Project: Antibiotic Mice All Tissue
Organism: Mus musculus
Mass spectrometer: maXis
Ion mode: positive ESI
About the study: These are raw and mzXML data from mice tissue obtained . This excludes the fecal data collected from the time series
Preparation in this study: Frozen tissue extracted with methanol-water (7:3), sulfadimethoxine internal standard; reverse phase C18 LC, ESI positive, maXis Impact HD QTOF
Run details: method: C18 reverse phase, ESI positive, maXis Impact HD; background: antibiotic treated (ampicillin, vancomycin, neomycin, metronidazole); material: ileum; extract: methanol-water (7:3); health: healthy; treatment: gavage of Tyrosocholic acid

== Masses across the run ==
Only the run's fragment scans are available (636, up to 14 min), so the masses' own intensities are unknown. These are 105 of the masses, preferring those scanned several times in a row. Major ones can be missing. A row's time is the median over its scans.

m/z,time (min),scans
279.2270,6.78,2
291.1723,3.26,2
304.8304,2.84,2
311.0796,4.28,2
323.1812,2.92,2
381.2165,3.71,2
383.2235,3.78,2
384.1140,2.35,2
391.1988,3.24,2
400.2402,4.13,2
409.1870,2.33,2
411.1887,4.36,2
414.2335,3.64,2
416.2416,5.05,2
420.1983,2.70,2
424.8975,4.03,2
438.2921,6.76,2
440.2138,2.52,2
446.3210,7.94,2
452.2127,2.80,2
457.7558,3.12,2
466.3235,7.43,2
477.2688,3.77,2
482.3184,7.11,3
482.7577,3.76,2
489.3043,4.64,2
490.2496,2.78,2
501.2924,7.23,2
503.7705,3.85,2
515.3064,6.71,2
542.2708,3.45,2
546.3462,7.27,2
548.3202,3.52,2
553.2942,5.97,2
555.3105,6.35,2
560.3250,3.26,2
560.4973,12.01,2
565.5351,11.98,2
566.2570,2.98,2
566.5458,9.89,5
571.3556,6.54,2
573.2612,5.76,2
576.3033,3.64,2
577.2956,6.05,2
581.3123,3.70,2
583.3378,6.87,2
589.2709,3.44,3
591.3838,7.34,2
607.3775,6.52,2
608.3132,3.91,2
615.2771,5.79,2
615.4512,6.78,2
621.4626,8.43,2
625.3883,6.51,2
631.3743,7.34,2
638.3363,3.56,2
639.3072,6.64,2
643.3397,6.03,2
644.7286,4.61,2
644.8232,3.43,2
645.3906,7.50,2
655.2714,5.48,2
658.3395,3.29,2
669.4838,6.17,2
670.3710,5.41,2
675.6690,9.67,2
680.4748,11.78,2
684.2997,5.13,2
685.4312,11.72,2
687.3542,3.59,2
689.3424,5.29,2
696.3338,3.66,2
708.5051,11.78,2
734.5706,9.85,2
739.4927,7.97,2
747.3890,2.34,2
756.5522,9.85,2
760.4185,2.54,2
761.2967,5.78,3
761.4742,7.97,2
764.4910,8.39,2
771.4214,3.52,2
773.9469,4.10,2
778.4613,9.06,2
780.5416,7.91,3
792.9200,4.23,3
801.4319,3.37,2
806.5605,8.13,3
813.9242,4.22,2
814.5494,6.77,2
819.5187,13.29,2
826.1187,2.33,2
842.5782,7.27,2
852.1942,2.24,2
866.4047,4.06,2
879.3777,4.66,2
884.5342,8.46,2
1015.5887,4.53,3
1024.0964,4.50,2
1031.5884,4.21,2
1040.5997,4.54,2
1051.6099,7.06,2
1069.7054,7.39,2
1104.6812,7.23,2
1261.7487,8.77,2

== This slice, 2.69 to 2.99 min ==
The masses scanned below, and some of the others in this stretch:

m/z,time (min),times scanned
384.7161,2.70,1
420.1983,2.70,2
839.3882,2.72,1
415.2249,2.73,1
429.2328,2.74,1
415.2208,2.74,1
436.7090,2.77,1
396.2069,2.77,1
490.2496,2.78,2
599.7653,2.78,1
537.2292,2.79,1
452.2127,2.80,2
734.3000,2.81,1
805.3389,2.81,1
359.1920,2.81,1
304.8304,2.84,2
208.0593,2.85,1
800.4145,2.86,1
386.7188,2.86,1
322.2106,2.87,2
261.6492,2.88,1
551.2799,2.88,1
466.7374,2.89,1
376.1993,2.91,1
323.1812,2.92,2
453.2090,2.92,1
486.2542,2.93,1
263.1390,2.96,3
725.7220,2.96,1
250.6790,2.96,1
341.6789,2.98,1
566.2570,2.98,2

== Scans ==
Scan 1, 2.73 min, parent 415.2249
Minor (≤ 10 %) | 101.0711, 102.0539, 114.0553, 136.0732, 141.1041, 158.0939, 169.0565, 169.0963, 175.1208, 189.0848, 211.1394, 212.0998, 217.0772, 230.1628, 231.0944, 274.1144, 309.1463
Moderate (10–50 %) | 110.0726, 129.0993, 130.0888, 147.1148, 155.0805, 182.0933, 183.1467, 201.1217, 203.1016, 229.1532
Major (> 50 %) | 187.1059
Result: Best ion formula, uncertain: C23H31N2O5+. A better scan would help confirm this.
Fragment ions:
- 101.0711 = C4H9N2O+
- 102.0539 = C4H8NO2+
- 114.0553 = C5H8NO2+
- 155.0805 = C7H11N2O2+
- 169.0963 = C8H13N2O2+
- 182.0933 = C10H14O3+•
- 187.1059 = C8H15N2O3+
- 201.1217 = C9H17N2O3+
- 203.1016 = C8H15N2O4+
- 217.0772 = C15H9N2+
- 229.1532 = C11H21N2O3+
- 309.1463 = C20H21O3+

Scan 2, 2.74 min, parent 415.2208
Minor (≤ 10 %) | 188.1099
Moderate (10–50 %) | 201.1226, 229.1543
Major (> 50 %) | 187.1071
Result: C18H31N4O7+; most likely C18H30N4O7 as [M+H]+. No structure assigned. Likely class: Polypeptides. A better scan would help confirm this.
Chance of each structure for C18H30N4O7 [M+H]+:
- CCC(C)C(NC(=O)C(N)CC(=O)O)C(=O)N1CCCC1C(=O)NC(C)C(=O)O (in silico), p=0.07
- CC(C)CC(NC(=O)C(N)CC(=O)O)C(=O)N1CCCC1C(=O)NC(C)C(=O)O (in silico), p=0.03
- none of these, p=0.90
Fragment ions:
- 187.1071 = C8H15N2O3+
- 201.1226 = C9H17N2O3+
- 229.1543 = C11H21N2O3+

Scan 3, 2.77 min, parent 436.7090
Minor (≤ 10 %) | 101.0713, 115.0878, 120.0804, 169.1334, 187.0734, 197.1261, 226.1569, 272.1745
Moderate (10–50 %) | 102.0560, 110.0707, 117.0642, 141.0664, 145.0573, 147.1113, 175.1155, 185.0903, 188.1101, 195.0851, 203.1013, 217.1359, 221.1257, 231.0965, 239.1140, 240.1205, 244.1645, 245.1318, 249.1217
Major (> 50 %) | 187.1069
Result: Fragments with one fitting formula: 147.1113 C6H15N2O2+, 101.0713 C4H9N2O+.

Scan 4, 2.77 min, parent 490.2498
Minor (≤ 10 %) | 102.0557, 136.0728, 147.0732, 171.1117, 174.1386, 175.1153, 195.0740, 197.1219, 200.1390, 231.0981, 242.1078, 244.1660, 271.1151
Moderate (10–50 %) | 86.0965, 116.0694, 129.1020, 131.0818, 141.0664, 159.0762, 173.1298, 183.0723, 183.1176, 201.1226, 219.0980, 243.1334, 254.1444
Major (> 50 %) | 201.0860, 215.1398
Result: C20H36N5O9+; most likely C20H35N5O9 as [M+H]+. No structure assigned.
Chance of each structure for C20H35N5O9 [M+H]+:
- CC(C)CC(NC(=O)C(CO)NC(=O)C(C)N)C(=O)NC(CCC(=O)O)C(=O)NC(C)C(=O)O (in silico), p=0.11
- CCC(C)C(NC(=O)C(N)CO)C(=O)NC(CCC(=O)O)C(=O)NC(C)C(=O)NC(C)C(=O)O (in silico), p=0.03
- none of these, p=0.86
Fragment ions:
- 86.0965 = C5H12N+
- 102.0557 = C4H8NO2+
- 116.0694 = C5H10NO2+
- 129.1020 = C6H13N2O+
- 131.0818 = C5H11N2O2+
- 141.0664 = C6H9N2O2+
- 159.0762 = C6H11N2O3+
- 171.1117 = C8H15N2O2+
- 183.1176 = C14H15+
- 200.1390 = C9H18N3O2+
- 201.0860 = C8H13N2O4+
- 201.1226 = C9H17N2O3+
- 215.1398 = C10H19N2O3+
- 219.0980 = C8H15N2O5+
- 231.0981 = C9H15N2O5+
- 242.1078 = C5H16N5O6+
- 243.1334 = C11H19N2O4+
- 244.1660 = C11H22N3O3+
- 254.1444 = C7H20N5O5+

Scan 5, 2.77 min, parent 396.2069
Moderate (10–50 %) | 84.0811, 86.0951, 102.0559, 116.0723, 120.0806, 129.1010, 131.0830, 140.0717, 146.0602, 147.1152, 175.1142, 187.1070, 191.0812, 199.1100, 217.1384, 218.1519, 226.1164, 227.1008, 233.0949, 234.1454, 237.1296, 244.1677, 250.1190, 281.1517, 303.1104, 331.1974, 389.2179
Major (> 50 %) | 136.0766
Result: Fragments with one fitting formula: 136.0766 C8H10NO+, 102.0559 C4H8NO2+, 86.0951 C5H12N+, 84.0811 C5H10N+. Possible markers: 136.0766 (tyrosine immonium), 84.0811 (lysine or pipecolate immonium).

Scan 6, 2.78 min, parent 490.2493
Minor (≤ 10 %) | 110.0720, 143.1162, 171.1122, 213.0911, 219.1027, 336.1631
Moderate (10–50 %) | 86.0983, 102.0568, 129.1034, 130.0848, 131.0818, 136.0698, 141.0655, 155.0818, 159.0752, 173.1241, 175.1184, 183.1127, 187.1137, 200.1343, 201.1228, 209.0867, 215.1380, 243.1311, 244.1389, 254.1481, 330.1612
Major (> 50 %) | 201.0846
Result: C20H36N5O9+; most likely C20H35N5O9 as [M+H]+. No structure assigned.
Chance of each structure for C20H35N5O9 [M+H]+:
- CC(C)CC(NC(=O)C(CO)NC(=O)C(C)N)C(=O)NC(CCC(=O)O)C(=O)NC(C)C(=O)O (in silico), p=0.11
- CCC(C)C(NC(=O)C(N)CO)C(=O)NC(CCC(=O)O)C(=O)NC(C)C(=O)NC(C)C(=O)O (in silico), p=0.03
- none of these, p=0.86
Fragment ions:
- 131.0818 = C5H11N2O2+
- 141.0655 = C6H9N2O2+
- 155.0818 = C7H11N2O2+
- 159.0752 = C6H11N2O3+
- 171.1122 = C8H15N2O2+
- 175.1184 = C6H15N4O2+
- 183.1127 = C9H15N2O2+
- 201.0846 = C6H11N5O3+•
- 201.1228 = C9H17N2O3+
- 209.0867 = C5H13N4O5+
- 213.0911 = C14H13O2+
- 215.1380 = C10H19N2O3+
- 219.1027 = C13H15O3+
- 243.1311 = C6H19N4O6+
- 244.1389 = C9H18N5O3+
- 254.1481 = C12H20N3O3+
- 330.1612 = C9H24N5O8+

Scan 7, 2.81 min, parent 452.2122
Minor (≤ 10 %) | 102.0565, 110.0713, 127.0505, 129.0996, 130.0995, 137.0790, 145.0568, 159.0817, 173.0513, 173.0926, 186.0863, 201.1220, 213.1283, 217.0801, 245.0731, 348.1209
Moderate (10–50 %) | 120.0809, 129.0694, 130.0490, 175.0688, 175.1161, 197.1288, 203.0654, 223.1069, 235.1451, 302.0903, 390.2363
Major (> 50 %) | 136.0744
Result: Fragments with one fitting formula: 129.0694 C10H9+.

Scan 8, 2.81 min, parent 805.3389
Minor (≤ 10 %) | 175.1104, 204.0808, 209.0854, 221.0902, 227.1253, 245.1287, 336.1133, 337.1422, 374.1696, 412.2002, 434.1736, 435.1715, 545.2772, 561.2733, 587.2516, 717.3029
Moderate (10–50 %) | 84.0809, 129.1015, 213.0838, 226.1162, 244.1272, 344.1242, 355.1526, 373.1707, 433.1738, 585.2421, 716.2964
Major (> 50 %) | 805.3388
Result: Best ion formula, uncertain: C32H53N8O14S+.
Fragment ions:
- 84.0809 = C5H10N+
- 129.1015 = C6H13N2O+
- 175.1104 = C12H15O+
- 209.0854 = C9H13N4S+
- 227.1253 = C8H15N6O2+
- 805.3388 = C32H53N8O14S+ precursor

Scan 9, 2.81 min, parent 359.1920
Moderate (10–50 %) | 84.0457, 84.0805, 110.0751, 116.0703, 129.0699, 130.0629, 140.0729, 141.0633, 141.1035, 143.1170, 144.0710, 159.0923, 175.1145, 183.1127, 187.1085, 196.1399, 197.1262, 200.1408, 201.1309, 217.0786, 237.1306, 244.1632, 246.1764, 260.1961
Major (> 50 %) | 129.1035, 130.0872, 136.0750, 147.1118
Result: Fragments with one fitting formula: 147.1118 C6H15N2O2+, 130.0872 C6H12NO2+, 129.0699 C10H9+, 116.0703 C5H10NO2+, 84.0805 C5H10N+. Possible markers: 84.0805 (lysine or pipecolate immonium).

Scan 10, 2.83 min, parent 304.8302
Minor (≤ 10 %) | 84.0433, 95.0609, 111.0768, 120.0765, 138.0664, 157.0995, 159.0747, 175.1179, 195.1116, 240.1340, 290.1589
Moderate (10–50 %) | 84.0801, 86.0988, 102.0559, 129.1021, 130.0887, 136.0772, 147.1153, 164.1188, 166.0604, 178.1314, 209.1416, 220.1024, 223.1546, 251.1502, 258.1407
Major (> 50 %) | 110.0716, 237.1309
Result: Fragments with one fitting formula: 102.0559 C4H8NO2+, 95.0609 C5H7N2+, 84.0801 C5H10N+.

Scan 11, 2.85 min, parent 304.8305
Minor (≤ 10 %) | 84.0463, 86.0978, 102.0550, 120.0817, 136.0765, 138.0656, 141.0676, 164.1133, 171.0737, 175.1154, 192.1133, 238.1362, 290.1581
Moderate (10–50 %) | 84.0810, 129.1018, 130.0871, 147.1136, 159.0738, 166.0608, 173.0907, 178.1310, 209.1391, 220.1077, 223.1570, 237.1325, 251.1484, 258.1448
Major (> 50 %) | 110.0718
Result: Fragments with one fitting formula: 102.0550 C4H8NO2+, 84.0810 C5H10N+.

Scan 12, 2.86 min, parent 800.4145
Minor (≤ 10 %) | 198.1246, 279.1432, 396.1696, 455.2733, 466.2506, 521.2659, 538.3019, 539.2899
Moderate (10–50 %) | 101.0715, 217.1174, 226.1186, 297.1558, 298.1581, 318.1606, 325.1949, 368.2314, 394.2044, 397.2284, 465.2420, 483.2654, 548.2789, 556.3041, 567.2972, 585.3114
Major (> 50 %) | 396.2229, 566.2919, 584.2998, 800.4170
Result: Best ion formula, uncertain: C34H58N9O13+.
Fragment ions:
- 101.0715 = C4H9N2O+
- 226.1186 = C10H16N3O3+
- 800.4170 = C34H58N9O13+ precursor

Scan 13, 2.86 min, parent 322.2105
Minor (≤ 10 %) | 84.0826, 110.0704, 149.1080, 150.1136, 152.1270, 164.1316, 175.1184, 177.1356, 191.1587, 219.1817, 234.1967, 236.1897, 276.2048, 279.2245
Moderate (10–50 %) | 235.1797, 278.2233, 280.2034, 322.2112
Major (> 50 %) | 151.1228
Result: C17H28N3O3+; most likely C17H27N3O3 as [M+H]+. No structure assigned. A better scan would help confirm this.
Fragment ions:
- 110.0704 = C5H8N3+
- 149.1080 = C9H13N2+
- 151.1228 = C9H15N2+
- 234.1967 = C14H24N3+
- 235.1797 = C14H23N2O+
- 276.2048 = C16H26N3O+
- 278.2233 = C16H28N3O+
- 322.2112 = C17H28N3O3+ precursor

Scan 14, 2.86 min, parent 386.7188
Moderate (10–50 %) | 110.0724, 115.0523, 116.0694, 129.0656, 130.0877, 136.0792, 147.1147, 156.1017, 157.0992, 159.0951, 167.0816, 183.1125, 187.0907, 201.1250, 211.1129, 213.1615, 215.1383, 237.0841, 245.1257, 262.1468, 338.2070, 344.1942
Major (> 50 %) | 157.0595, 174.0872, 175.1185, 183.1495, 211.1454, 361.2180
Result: Fragments with one fitting formula: 116.0694 C5H10NO2+.

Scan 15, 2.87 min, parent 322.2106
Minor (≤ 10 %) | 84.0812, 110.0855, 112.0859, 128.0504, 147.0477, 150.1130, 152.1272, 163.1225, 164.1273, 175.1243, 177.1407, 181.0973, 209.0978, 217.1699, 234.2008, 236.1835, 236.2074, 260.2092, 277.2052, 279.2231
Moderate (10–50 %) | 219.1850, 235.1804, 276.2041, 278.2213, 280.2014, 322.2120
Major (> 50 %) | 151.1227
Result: C17H28N3O3+; most likely C17H27N3O3 as [M+H]+. No structure assigned. A better scan would help confirm this.
Fragment ions:
- 84.0812 = C5H10N+
- 112.0859 = C5H10N3+
- 128.0504 = C9H6N+
- 150.1130 = C6H16NO3+
- 151.1227 = C9H15N2+
- 163.1225 = C10H15N2+
- 164.1273 = C7H18NO3+
- 181.0973 = C9H13N2O2+
- 217.1699 = C14H21N2+
- 219.1850 = C14H23N2+
- 235.1804 = C14H23N2O+
- 278.2213 = C16H28N3O+
- 280.2014 = C15H26N3O2+
- 322.2120 = C17H28N3O3+ precursor

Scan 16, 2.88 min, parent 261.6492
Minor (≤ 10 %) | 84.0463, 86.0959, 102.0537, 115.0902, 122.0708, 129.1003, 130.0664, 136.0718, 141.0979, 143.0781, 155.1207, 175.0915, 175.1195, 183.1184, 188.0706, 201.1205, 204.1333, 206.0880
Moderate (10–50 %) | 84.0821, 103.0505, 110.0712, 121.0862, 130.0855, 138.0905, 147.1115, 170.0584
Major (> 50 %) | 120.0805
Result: Unknown.

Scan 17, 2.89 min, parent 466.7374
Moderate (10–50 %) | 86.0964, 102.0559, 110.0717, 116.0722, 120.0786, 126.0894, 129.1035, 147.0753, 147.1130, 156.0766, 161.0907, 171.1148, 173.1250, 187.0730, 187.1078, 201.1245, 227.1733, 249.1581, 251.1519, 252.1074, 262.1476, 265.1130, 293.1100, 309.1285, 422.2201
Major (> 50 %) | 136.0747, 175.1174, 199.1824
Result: Fragments with one fitting formula: 161.0907 C6H13N2O3+, 147.0753 C5H11N2O3+, 102.0559 C4H8NO2+, 86.0964 C5H12N+. Possible markers: 86.0964 (leucine or isoleucine immonium).

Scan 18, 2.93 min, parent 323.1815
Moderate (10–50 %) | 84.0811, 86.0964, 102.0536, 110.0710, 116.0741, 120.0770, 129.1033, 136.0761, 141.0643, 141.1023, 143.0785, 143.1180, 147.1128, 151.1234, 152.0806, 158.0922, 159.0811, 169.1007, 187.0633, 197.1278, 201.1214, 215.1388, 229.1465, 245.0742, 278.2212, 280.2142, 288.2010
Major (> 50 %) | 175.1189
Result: Losses from the precursor: C6H12O6 to 143.1180. Fragments with one fitting formula: 169.1007 C13H13+, 151.1234 C9H15N2+, 136.0761 C8H10NO+, 102.0536 C4H8NO2+, 86.0964 C5H12N+, 84.0811 C5H10N+. Possible markers: 136.0761 (tyrosine immonium), 86.0964 (leucine or isoleucine immonium), 84.0811 (lysine or pipecolate immonium).

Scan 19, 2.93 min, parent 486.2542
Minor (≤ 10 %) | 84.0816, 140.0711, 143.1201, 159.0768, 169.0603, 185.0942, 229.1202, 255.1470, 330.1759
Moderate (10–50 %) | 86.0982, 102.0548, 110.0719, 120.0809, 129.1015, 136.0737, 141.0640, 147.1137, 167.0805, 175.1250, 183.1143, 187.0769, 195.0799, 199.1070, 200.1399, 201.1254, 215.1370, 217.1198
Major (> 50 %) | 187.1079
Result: Fragments with one fitting formula: 140.0711 C7H10NO2+, 102.0548 C4H8NO2+, 84.0816 C5H10N+.

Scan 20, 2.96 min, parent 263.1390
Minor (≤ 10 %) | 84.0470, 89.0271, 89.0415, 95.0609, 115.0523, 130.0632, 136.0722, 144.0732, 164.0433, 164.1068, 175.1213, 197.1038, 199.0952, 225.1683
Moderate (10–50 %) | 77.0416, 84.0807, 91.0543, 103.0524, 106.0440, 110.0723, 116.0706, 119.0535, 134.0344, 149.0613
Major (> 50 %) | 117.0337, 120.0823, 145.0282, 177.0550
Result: C14H19N2O3+; most likely C14H18N2O3 as [M+H]+. No structure assigned. Likely class: Cinnamic acids and derivatives.
Chance of each structure for C14H18N2O3 [M+H]+:
- COc1cc(C=CC(=O)N2CCNCC2)ccc1O, p=0.33
- none of these, p=0.67
Fragment ions:
- 84.0807 = C5H10N+
- 91.0543 = C7H7+
- 95.0609 = C5H7N2+
- 116.0706 = C5H10NO2+
- 117.0337 = C8H5O+
- 145.0282 = C9H5O2+
- 164.1068 = C10H14NO+
- 175.1213 = C11H15N2+
- 177.0550 = C10H9O3+

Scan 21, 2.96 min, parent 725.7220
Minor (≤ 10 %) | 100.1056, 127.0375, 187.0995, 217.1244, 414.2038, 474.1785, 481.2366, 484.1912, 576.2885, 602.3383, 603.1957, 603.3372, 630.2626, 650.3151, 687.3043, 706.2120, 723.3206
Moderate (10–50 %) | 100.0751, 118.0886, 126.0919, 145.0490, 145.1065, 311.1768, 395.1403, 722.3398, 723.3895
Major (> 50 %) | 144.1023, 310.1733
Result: Fragments with one fitting formula: 144.1023 C7H14NO2+, 126.0919 C7H12NO+.

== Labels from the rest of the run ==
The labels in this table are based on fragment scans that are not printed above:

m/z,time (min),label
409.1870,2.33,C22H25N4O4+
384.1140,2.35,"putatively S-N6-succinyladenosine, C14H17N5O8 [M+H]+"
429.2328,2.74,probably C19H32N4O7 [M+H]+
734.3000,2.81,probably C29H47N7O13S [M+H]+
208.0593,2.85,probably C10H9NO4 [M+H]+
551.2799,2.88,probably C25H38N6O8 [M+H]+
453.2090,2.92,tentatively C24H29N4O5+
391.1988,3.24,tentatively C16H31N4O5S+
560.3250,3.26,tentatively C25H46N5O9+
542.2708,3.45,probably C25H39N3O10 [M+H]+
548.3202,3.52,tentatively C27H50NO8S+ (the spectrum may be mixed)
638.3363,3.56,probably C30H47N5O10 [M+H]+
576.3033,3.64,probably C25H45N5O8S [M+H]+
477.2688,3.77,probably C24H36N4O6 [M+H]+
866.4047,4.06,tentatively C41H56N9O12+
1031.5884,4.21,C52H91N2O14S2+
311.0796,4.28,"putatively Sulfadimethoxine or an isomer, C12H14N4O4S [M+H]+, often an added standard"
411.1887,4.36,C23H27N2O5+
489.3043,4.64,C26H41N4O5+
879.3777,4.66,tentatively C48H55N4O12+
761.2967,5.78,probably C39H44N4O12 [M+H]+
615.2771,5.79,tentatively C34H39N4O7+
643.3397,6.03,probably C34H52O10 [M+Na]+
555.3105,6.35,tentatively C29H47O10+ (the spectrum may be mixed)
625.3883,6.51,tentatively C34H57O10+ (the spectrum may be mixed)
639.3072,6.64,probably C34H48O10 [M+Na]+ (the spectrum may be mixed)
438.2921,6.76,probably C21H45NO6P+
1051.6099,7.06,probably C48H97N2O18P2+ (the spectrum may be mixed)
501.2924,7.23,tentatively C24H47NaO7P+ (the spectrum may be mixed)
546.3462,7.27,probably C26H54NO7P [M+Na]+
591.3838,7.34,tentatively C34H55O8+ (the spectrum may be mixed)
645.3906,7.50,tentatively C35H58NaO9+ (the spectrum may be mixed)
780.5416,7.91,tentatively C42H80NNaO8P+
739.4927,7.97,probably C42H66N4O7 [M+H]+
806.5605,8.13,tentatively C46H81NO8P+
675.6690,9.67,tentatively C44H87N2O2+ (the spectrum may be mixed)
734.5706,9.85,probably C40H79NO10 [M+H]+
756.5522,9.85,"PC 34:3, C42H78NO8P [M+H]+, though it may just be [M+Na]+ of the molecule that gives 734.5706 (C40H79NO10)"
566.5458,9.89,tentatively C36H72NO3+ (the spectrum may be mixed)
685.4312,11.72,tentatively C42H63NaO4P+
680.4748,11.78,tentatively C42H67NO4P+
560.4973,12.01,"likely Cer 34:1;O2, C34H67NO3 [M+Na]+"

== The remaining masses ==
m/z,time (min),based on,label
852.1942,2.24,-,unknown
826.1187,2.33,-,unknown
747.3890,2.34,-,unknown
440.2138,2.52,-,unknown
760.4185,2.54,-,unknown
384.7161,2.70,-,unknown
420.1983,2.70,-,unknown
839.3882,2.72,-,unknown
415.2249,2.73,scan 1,tentatively C23H31N2O5+
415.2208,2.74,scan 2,probably C18H30N4O7 [M+H]+
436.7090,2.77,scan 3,unknown
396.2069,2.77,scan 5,unknown
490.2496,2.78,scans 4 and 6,probably C20H35N5O9 [M+H]+
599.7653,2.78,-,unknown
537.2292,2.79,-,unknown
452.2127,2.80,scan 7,unknown
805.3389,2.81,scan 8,tentatively C32H53N8O14S+
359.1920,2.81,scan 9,unknown
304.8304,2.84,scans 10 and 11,unknown
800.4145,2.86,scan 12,tentatively C34H58N9O13+
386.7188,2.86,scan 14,unknown
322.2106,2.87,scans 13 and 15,probably C17H27N3O3 [M+H]+
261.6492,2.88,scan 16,unknown
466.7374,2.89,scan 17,unknown
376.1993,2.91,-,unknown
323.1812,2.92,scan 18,unknown
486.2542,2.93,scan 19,unknown
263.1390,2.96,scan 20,probably C14H18N2O3 [M+H]+
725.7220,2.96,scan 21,unknown
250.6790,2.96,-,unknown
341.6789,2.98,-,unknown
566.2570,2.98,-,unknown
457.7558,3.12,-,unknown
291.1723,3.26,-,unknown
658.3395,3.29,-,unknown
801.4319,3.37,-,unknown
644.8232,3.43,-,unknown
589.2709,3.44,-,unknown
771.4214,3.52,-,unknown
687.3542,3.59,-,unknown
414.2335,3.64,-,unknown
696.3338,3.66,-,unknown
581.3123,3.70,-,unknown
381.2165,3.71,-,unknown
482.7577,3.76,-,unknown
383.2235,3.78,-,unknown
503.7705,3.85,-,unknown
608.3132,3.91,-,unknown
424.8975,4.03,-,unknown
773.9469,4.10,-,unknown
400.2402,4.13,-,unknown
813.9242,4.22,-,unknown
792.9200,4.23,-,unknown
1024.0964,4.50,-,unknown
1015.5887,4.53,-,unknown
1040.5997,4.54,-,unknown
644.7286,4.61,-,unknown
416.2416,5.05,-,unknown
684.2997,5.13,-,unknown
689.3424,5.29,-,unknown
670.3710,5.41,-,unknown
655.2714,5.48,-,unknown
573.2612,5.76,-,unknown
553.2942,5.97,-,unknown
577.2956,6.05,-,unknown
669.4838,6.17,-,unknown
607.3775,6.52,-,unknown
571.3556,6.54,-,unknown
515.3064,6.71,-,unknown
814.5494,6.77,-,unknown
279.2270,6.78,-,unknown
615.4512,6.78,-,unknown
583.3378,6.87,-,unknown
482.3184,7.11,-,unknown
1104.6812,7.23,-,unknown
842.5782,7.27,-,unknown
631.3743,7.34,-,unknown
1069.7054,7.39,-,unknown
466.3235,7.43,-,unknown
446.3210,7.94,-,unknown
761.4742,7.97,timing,probably [M+Na]+ of the molecule that gives 739.4927 (C42H66N4O7)
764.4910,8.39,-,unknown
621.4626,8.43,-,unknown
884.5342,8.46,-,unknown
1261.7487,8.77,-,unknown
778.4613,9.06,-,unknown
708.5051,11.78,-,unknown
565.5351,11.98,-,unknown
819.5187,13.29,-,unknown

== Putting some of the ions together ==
- At 7.97 min, 2 masses probably come from one molecule, C42H66N4O7: 739.4927 [M+H]+ and 761.4742 [M+Na]+.